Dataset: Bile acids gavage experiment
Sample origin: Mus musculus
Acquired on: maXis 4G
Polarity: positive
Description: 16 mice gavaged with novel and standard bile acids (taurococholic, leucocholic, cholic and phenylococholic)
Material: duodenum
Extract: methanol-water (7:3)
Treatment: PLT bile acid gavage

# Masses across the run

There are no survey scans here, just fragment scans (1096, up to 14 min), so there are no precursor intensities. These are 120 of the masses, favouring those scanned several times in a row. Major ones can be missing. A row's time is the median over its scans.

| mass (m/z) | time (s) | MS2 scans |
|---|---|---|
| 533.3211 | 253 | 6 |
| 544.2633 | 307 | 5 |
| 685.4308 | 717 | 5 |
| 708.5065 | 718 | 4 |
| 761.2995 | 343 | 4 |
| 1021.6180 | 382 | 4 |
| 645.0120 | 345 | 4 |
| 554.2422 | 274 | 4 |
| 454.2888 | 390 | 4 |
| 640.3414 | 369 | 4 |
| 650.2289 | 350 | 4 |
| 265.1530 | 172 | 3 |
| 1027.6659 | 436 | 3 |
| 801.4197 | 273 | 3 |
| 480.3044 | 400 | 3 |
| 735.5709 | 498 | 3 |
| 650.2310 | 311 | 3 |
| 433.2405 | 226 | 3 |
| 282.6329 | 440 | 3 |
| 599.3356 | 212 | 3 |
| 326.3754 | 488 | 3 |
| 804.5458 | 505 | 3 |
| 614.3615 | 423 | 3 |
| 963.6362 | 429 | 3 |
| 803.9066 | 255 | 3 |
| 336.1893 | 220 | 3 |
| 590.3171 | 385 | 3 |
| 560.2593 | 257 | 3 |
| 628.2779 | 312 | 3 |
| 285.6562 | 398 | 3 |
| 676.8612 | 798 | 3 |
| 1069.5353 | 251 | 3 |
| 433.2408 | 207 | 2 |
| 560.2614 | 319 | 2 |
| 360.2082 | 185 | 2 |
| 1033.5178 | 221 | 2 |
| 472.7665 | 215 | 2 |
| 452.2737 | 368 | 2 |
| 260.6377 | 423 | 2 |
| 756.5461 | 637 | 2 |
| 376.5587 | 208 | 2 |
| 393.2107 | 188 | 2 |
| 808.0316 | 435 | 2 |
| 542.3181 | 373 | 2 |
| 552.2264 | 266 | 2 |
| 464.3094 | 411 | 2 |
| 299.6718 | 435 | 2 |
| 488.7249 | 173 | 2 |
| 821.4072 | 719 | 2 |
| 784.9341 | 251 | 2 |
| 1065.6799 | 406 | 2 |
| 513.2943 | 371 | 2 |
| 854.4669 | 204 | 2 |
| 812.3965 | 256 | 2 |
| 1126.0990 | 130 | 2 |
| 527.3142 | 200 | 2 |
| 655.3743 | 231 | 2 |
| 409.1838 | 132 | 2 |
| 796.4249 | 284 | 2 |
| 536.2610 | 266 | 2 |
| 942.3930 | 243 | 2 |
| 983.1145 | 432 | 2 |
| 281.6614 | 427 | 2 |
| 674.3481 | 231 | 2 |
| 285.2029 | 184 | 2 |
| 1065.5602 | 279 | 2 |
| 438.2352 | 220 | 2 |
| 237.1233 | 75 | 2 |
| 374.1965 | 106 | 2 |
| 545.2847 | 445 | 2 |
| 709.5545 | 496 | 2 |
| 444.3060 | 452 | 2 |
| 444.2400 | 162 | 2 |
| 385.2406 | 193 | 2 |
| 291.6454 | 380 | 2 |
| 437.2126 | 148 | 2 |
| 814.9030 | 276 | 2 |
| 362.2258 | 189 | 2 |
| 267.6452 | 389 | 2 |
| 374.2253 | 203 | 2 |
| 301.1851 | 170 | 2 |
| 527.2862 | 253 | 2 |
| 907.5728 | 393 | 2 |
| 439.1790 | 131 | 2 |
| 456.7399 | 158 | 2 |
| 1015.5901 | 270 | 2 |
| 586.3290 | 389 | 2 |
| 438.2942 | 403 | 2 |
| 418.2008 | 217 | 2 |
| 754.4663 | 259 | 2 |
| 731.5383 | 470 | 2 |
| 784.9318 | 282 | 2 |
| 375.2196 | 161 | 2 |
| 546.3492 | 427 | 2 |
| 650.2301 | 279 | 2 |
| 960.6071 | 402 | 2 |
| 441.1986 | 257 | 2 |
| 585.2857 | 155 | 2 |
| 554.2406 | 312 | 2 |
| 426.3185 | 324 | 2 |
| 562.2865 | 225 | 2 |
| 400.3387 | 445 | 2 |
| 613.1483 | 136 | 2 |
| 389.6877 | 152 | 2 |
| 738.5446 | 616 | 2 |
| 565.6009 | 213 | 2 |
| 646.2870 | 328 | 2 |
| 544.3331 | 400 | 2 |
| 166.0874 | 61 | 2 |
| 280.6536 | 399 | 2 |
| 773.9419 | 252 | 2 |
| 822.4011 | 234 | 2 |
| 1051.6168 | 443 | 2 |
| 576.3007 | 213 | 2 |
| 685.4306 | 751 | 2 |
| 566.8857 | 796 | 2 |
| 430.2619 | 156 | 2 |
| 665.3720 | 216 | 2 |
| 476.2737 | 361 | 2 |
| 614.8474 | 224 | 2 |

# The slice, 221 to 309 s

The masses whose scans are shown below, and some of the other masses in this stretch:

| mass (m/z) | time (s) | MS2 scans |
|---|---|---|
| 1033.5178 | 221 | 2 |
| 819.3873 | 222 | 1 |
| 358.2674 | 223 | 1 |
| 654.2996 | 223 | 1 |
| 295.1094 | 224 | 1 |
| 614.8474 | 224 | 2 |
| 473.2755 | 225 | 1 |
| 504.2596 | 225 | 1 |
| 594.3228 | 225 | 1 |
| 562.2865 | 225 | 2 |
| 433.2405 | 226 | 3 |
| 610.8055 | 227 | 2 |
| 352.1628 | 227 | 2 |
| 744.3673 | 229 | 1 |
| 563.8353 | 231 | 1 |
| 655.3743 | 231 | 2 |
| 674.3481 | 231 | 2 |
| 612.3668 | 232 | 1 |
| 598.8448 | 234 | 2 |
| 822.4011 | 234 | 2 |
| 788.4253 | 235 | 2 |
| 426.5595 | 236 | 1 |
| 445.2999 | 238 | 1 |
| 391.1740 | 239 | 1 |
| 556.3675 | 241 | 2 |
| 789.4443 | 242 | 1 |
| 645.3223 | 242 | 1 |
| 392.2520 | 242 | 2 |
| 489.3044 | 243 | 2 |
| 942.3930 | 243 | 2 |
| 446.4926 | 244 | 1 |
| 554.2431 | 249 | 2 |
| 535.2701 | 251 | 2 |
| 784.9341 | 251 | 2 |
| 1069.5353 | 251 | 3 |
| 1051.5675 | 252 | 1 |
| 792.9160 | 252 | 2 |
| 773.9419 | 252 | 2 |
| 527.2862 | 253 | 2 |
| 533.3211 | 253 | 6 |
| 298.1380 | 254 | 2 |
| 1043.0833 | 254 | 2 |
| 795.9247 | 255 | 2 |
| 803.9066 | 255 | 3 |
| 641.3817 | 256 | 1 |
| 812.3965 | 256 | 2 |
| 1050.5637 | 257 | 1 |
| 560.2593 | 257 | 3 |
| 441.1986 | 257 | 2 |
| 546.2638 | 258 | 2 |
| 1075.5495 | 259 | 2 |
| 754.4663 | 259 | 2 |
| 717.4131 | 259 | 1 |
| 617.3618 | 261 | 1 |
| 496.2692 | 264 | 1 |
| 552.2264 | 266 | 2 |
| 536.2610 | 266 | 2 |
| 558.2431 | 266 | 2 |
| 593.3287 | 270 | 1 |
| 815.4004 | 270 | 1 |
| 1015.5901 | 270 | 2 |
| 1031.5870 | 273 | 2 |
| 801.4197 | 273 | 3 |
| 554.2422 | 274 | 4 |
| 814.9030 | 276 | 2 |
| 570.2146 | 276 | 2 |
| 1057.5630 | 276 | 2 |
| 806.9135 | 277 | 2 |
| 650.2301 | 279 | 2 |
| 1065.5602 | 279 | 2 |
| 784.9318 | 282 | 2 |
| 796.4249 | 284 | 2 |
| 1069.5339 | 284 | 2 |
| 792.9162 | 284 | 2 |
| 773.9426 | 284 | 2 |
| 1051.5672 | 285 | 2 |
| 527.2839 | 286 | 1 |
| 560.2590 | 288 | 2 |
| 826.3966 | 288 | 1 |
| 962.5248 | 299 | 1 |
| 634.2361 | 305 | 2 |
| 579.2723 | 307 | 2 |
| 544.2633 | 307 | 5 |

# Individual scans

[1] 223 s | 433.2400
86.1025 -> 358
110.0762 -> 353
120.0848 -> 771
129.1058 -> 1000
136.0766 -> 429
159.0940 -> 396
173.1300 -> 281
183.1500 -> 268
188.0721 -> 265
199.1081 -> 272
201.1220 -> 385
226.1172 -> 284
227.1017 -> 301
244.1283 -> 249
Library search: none. No formula scored well. Fragments with one fitting formula: 136.0766 C8H10NO+.

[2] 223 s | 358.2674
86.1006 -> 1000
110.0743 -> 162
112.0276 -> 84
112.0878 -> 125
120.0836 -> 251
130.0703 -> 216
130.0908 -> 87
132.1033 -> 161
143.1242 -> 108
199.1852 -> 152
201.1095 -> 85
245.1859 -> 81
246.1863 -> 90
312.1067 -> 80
Tentative composition C18H36N3O4+. Much of the strong signal is not assigned to this ion.

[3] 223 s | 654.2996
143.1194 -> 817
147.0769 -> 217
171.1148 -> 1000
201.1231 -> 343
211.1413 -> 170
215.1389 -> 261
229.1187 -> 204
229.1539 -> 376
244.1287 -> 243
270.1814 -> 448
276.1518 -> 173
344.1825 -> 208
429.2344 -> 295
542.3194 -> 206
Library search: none. No formula scored well. Fragments with one fitting formula: 143.1194 C7H15N2O+.

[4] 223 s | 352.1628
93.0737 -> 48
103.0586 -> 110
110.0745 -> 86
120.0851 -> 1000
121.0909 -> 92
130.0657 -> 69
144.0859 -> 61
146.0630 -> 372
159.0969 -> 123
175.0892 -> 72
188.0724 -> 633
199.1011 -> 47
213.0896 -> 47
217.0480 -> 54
The ion is C20H22N3O3+. This scan alone may not settle the call. Much of the strong signal is not assigned to this ion.

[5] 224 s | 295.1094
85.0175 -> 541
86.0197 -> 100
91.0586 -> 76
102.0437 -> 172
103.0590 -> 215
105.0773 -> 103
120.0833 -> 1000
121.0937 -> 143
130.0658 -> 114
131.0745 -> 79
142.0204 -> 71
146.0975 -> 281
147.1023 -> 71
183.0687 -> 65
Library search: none. No formula scored well. Fragments with one fitting formula: 146.0975 C10H12N+, 130.0658 C9H8N+.

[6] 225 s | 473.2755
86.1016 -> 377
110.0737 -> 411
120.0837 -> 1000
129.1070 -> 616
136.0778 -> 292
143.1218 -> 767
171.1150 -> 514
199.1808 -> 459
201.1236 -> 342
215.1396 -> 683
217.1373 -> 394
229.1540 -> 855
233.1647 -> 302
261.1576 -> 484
Tentative composition C22H41N4O5S+. This spectrum alone may not be enough to confirm it. (p = 0.60).
Peak assignments:
- 120.0837 = C5H14NS+
- 199.1808 = C11H23N2O+
- 201.1236 = C9H17N2O3+
- 215.1396 = C10H19N2O3+
- 217.1373 = C10H21N2OS+
- 229.1540 = C11H21N2O3+
- 233.1647 = C14H21N2O+

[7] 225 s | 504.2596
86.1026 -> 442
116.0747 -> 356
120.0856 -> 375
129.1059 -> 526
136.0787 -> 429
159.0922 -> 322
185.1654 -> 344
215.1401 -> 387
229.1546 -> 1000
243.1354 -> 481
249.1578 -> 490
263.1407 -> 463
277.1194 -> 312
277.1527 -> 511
Tentative composition C24H42NO8S+. This spectrum alone may not be enough to confirm it. Much of the strong signal is not assigned to this ion.

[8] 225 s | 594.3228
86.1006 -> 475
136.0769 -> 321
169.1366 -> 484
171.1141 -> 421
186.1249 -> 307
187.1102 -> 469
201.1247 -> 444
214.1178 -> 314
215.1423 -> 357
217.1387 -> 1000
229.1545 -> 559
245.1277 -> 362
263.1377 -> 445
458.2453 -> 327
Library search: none. No formula scored well. Fragments with one fitting formula: 136.0769 C8H10NO+.

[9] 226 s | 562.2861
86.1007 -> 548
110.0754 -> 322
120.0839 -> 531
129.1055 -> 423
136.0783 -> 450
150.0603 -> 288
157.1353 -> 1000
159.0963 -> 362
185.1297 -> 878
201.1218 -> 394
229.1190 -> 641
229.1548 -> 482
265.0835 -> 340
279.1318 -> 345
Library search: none. No formula scored well.

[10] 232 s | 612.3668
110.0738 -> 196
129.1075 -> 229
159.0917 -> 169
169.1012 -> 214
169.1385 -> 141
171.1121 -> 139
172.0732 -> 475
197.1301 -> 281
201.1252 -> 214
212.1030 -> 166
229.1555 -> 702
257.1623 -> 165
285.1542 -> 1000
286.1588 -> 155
Likely formula C28H49N7O8 ([M+H]+, ion C28H50N7O8+). (p = 0.87).
Peak assignments:
- 159.0917 = C10H11N2+
- 169.1012 = C13H13+
- 171.1121 = C8H15N2O2+
- 197.1301 = C10H17N2O2+
- 201.1252 = C9H17N2O3+
- 212.1030 = C9H14N3O3+
- 229.1555 = C11H21N2O3+
- 257.1623 = C11H21N4O3+

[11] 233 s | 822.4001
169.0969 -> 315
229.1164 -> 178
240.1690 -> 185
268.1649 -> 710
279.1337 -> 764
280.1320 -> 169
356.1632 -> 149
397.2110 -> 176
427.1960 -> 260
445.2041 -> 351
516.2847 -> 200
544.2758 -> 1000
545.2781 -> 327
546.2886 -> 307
Likely formula C41H55N7O11 ([M+H]+, ion C41H56N7O11+). (p = 0.83). Likely class: Carboxylic acids and derivatives.
Peak assignments:
- 169.0969 = C8H13N2O2+
- 229.1164 = C5H17N4O6+
- 268.1649 = C13H22N3O3+

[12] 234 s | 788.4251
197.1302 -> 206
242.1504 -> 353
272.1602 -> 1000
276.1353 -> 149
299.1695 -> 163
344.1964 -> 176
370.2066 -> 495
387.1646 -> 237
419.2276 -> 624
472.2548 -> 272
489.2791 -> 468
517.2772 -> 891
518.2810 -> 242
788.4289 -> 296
Tentative composition C37H58N9O10+. (p = 0.53).
Peak assignments:
- 197.1302 = C10H17N2O2+
- 242.1504 = C11H20N3O3+
- 276.1353 = C14H18N3O3+
- 788.4289 = C37H58N9O10+ precursor

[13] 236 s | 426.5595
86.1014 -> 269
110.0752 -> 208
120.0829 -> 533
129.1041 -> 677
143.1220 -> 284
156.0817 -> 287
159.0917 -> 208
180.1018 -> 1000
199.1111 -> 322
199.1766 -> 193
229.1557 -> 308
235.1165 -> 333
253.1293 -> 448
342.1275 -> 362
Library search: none. No formula scored well. Fragments with one fitting formula: 159.0917 C10H11N2+, 156.0817 C11H10N+.

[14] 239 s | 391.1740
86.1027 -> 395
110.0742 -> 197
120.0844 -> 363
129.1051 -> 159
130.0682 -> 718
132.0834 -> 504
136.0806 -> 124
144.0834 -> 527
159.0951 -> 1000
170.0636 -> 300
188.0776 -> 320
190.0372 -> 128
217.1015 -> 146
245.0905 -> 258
The ion is C22H23N4O3+. Much of the strong signal is not assigned to this ion.

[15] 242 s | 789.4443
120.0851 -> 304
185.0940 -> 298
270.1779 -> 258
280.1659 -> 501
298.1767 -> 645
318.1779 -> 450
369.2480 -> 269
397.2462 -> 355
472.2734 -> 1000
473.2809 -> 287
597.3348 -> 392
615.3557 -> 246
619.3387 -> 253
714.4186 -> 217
Likely formula C38H60N8O10 ([M+H]+, ion C38H61N8O10+). (p = 0.86). Likely class: Polypeptides. This scan alone may not settle the call.
Peak assignments:
- 270.1779 = C8H24N5O5+
- 280.1659 = C14H22N3O3+
- 318.1779 = C12H24N5O5+
- 714.4186 = C36H56N7O8+ (C2H5NO2 lost)

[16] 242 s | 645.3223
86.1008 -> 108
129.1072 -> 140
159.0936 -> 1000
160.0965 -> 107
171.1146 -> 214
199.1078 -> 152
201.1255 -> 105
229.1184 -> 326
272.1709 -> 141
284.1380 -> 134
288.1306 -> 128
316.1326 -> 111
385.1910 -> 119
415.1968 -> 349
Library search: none. No formula scored well.

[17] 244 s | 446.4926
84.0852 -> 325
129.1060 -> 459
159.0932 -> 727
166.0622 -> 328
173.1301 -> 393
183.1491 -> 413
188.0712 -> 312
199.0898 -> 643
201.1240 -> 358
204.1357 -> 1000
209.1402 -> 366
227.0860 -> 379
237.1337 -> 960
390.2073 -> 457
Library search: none. No formula scored well.

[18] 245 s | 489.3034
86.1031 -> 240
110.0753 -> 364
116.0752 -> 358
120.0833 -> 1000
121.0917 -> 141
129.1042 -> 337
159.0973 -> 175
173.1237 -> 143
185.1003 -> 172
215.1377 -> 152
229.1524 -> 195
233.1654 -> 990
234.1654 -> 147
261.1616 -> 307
The ion is C26H41N4O5+. This scan alone may not settle the call. Much of the strong signal is not assigned to this ion.

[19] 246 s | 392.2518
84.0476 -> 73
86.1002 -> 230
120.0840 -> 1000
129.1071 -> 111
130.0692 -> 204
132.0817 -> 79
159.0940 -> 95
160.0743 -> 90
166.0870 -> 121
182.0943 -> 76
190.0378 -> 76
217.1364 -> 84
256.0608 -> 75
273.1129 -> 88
The ion is C21H34N3O4+. Much of the strong signal is not assigned to this ion.

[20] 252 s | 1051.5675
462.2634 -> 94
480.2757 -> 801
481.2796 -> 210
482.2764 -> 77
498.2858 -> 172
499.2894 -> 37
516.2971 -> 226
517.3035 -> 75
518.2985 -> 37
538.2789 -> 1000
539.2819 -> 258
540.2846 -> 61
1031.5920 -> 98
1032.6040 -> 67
Tentative composition C54H89N2O14P2+. This spectrum alone may not be enough to confirm it.

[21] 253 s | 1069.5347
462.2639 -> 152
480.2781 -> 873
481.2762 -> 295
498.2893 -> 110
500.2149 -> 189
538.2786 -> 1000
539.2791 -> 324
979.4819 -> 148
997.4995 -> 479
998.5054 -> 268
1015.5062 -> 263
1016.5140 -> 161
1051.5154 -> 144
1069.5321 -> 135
Tentative composition C52H90KN2O14S2+. This ion alone may not settle the call. (p = 0.77).
Peak assignments:
- 979.4819 = C48H80KN2O12S2+ (C4H10O2 lost)
- 997.4995 = C52H82KN2O10S2+
- 998.5054 = C49H85KNO13S2+ (C3H5NO lost)
- 1015.5062 = C48H84KN2O14S2+ (C4H6 lost)
- 1016.5140 = C49H87KNO14S2+ (C3H3N lost)

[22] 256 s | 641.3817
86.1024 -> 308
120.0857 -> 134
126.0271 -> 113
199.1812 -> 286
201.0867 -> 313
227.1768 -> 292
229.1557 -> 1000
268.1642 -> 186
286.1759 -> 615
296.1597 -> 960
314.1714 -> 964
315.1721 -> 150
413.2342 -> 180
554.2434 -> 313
Tentative composition C30H53N6O9+. (p = 0.55).
Peak assignments:
- 199.1812 = C11H23N2O+
- 201.0867 = C8H13N2O4+
- 227.1768 = C12H23N2O2+
- 229.1557 = C11H21N2O3+
- 286.1759 = C13H24N3O4+
- 296.1597 = C14H22N3O4+
- 314.1714 = C14H24N3O5+
- 413.2342 = C14H33N6O8+

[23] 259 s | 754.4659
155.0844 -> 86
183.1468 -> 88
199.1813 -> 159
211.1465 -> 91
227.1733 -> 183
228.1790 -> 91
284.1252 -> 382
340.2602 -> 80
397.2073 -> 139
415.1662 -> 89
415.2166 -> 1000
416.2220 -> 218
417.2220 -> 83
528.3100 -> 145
Tentative composition C36H64N7O10+. (p = 0.69).
Peak assignments:
- 199.1813 = C11H23N2O+
- 340.2602 = C18H34N3O3+

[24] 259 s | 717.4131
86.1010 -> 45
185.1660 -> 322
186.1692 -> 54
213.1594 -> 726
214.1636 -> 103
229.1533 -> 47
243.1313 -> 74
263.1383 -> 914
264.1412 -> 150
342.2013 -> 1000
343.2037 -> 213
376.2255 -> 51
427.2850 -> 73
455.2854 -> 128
Likely formula C36H56N6O9 ([M+H]+, ion C36H57N6O9+). (p = 0.88).
Peak assignments:
- 185.1660 = C10H21N2O+
- 213.1594 = C11H21N2O2+
- 243.1313 = C6H19N4O6+
- 263.1383 = C14H19N2O3+

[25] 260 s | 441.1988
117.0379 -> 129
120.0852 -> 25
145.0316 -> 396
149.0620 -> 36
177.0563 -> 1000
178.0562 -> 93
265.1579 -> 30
[M+H]+ of C24H28N2O6, probably Diferuloyl putrescine, COc1cc(C=CC(=O)NCCCCNC(=O)C=Cc2ccc(O)c(OC)c2)ccc1O. (p = 0.84). Likely class: Cinnamic acids and derivatives.
Peak assignments:
- 177.0563 = C10H9O3+ feruloyl acylium
Ranked candidates for C24H28N2O6 [M+H]+:
- Diferuloyl putrescine, COc1cc(C=CC(=O)NCCCCNC(=O)C=Cc2ccc(O)c(OC)c2)ccc1O (0.84)
- not listed (0.16)

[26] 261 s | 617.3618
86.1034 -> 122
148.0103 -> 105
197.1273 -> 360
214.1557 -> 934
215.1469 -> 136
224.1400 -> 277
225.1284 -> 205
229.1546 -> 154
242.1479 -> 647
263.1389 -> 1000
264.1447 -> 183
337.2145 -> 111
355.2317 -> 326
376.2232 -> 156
Likely formula C31H48N6O7 ([M+H]+, ion C31H49N6O7+). (p = 0.89). Likely class: Polypeptides.
Peak assignments:
- 214.1557 = C10H20N3O2+
- 224.1400 = C11H18N3O2+
- 225.1284 = C16H17O+
- 229.1546 = C11H21N2O3+
- 242.1479 = C6H20N5O5+
- 263.1389 = C14H19N2O3+
- 376.2232 = C20H30N3O4+

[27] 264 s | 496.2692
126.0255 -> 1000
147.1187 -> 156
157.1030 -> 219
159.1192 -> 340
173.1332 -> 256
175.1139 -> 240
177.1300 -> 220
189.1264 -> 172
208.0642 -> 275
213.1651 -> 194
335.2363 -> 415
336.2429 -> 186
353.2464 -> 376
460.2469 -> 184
Likely formula C26H41NO6S ([M+H]+, ion C26H42NO6S+). (p = 0.76). Likely class: Steroids and steroid derivatives.
Peak assignments:
- 159.1192 = C9H19S+
- 173.1332 = C13H17+
- 177.1300 = C9H21OS+
- 189.1264 = C13H17O+
- 208.0642 = C7H14NO4S+
- 213.1651 = C16H21+
- 335.2363 = C24H31O+
- 353.2464 = C24H33O2+

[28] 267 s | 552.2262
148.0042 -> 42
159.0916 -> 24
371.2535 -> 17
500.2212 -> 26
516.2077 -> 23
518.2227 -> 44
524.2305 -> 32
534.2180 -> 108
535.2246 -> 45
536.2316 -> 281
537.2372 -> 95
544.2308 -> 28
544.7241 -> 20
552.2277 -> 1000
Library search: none. No formula scored well. Neutral losses: H2O to 534.2180. Fragments with one fitting formula: 159.0916 C10H11N2+.

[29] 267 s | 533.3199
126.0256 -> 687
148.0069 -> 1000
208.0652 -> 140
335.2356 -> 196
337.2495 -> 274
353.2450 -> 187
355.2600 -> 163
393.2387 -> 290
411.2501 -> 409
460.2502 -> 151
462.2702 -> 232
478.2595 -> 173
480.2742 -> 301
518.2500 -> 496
Likely formula C26H45NO7S ([M+NH4]+, ion C26H49N2O7S+). (p = 0.95). Likely class: Steroids and steroid derivatives.
Peak assignments:
- 148.0069 = C4H6NO3S+
- 208.0652 = C7H14NO4S+
- 337.2495 = C19H33N2O3+
- 355.2600 = C19H35N2O4+
- 462.2702 = C26H40NO4S+
Ranked candidates for C26H45NO7S [M+NH4]+:
- taurohyocholic acid, CC(CCC(=O)NCCS(=O)(=O)O)C1CCC2C3C(O)C(O)C4CC(O)CCC4(C)C3CCC12C (0.14)
- CC(CCC(=O)NCCS(=O)(=O)O)C1CCC2C3(O)CCC4CC(O)CCC4(C)C3CC(O)C12C (0.08)
- CC(CCC(=O)NCCS(=O)(=O)O)C1CCC2C3C(O)CC4CC(O)CCC4(C)C3(O)CCC12C (0.04)
- CC(CCC(=O)NCCS(=O)(=O)O)C1CCC2(O)C3C(O)CC4CC(O)CCC4(C)C3CCC12C (0.04)
- Taurocholic acid, CC(CCC(=O)NCCS(=O)(=O)O)C1CCC2C3C(O)CC4CC(O)CCC4(C)C3CC(O)C12C (0.03)
- not listed (0.67)

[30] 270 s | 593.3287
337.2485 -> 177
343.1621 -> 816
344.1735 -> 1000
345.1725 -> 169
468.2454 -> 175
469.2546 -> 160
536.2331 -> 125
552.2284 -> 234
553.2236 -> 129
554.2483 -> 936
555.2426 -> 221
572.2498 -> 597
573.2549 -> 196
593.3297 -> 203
Likely formula C33H44N4O6 ([M+H]+, ion C33H45N4O6+).

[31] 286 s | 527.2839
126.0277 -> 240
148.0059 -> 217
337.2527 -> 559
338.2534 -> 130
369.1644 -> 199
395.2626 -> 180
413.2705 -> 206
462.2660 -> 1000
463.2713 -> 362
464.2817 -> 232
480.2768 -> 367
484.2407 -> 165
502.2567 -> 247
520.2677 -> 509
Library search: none. No formula scored well.

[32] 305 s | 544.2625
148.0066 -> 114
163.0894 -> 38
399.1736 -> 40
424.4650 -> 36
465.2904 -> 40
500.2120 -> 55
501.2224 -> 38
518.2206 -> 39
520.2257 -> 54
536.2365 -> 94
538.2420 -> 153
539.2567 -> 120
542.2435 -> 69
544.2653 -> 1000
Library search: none. No formula scored well.

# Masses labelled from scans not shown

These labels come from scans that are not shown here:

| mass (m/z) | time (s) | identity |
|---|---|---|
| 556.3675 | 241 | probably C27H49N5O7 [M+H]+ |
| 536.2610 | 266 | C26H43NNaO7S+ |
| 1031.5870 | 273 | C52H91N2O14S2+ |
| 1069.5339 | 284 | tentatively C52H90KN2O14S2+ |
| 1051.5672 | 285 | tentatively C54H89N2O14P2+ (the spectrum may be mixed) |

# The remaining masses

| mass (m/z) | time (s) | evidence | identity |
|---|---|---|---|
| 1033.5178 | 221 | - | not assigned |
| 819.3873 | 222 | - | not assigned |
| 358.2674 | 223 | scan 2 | tentatively C18H36N3O4+ (the spectrum may be mixed) |
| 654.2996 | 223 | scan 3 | not assigned |
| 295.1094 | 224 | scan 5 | not assigned |
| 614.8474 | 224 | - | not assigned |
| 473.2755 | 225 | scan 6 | tentatively C22H41N4O5S+ |
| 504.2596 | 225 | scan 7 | tentatively C24H42NO8S+ (the spectrum may be mixed) |
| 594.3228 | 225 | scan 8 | not assigned |
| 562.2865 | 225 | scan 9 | not assigned |
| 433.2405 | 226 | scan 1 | not assigned |
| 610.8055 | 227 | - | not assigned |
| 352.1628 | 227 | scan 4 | probably C20H22N3O3+ (the spectrum may be mixed) |
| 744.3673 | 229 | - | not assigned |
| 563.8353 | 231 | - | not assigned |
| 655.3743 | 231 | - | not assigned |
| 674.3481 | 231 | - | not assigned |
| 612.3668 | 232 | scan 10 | probably C28H49N7O8 [M+H]+ |
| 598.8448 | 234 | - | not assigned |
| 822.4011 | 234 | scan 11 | probably C41H55N7O11 [M+H]+ |
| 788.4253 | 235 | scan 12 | tentatively C37H58N9O10+ |
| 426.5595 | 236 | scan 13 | not assigned |
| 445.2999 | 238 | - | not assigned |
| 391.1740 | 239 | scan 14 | probably C22H23N4O3+ (the spectrum may be mixed) |
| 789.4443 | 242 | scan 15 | probably C38H60N8O10 [M+H]+ |
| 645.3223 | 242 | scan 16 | not assigned |
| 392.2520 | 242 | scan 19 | probably C21H34N3O4+ (the spectrum may be mixed) |
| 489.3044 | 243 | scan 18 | probably C26H41N4O5+ (the spectrum may be mixed) |
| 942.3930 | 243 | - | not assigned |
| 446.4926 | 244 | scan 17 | not assigned |
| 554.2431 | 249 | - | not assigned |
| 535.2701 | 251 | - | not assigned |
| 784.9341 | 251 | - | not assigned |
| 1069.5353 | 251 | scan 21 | tentatively C52H90KN2O14S2+ |
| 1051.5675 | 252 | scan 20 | tentatively C54H89N2O14P2+ |
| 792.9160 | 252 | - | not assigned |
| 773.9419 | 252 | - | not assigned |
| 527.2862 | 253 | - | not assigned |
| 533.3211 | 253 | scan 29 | probably C26H45NO7S [M+NH4]+ |
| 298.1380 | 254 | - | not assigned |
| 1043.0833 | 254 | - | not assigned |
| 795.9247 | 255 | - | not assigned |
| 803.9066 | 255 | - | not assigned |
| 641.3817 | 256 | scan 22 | tentatively C30H53N6O9+ |
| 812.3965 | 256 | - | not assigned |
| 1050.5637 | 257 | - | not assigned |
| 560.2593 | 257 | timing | probably [M+2Na-H]+ of the molecule that gives 533.3211 (C26H45NO7S) |
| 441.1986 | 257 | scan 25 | likely Diferuloyl putrescine, C24H28N2O6 [M+H]+ |
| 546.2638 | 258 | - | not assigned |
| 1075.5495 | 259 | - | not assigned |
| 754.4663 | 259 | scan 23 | tentatively C36H64N7O10+ |
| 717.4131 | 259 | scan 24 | probably C36H56N6O9 [M+H]+ |
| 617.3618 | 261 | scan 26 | probably C31H48N6O7 [M+H]+ |
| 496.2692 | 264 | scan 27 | probably C26H41NO6S [M+H]+ |
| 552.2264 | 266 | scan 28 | not assigned |
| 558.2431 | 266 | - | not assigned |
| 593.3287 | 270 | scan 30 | probably C33H44N4O6 [M+H]+ |
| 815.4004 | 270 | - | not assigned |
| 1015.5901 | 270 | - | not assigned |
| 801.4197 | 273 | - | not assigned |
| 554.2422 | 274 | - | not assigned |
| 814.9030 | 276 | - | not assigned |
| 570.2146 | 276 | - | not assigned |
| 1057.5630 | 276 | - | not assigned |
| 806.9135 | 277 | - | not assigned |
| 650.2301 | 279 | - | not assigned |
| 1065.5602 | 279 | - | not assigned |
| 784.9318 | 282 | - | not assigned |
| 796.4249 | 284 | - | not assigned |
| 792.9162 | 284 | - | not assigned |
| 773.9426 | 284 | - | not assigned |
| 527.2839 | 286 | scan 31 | not assigned |
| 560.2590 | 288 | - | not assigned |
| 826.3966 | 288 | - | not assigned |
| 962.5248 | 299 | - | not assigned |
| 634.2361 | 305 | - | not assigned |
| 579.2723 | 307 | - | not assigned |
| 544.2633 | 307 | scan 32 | not assigned |

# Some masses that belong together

- At 253 s, 2 masses probably come from one molecule, C26H45NO7S: 533.3211 [M+NH4]+ and 560.2593 [M+2Na-H]+.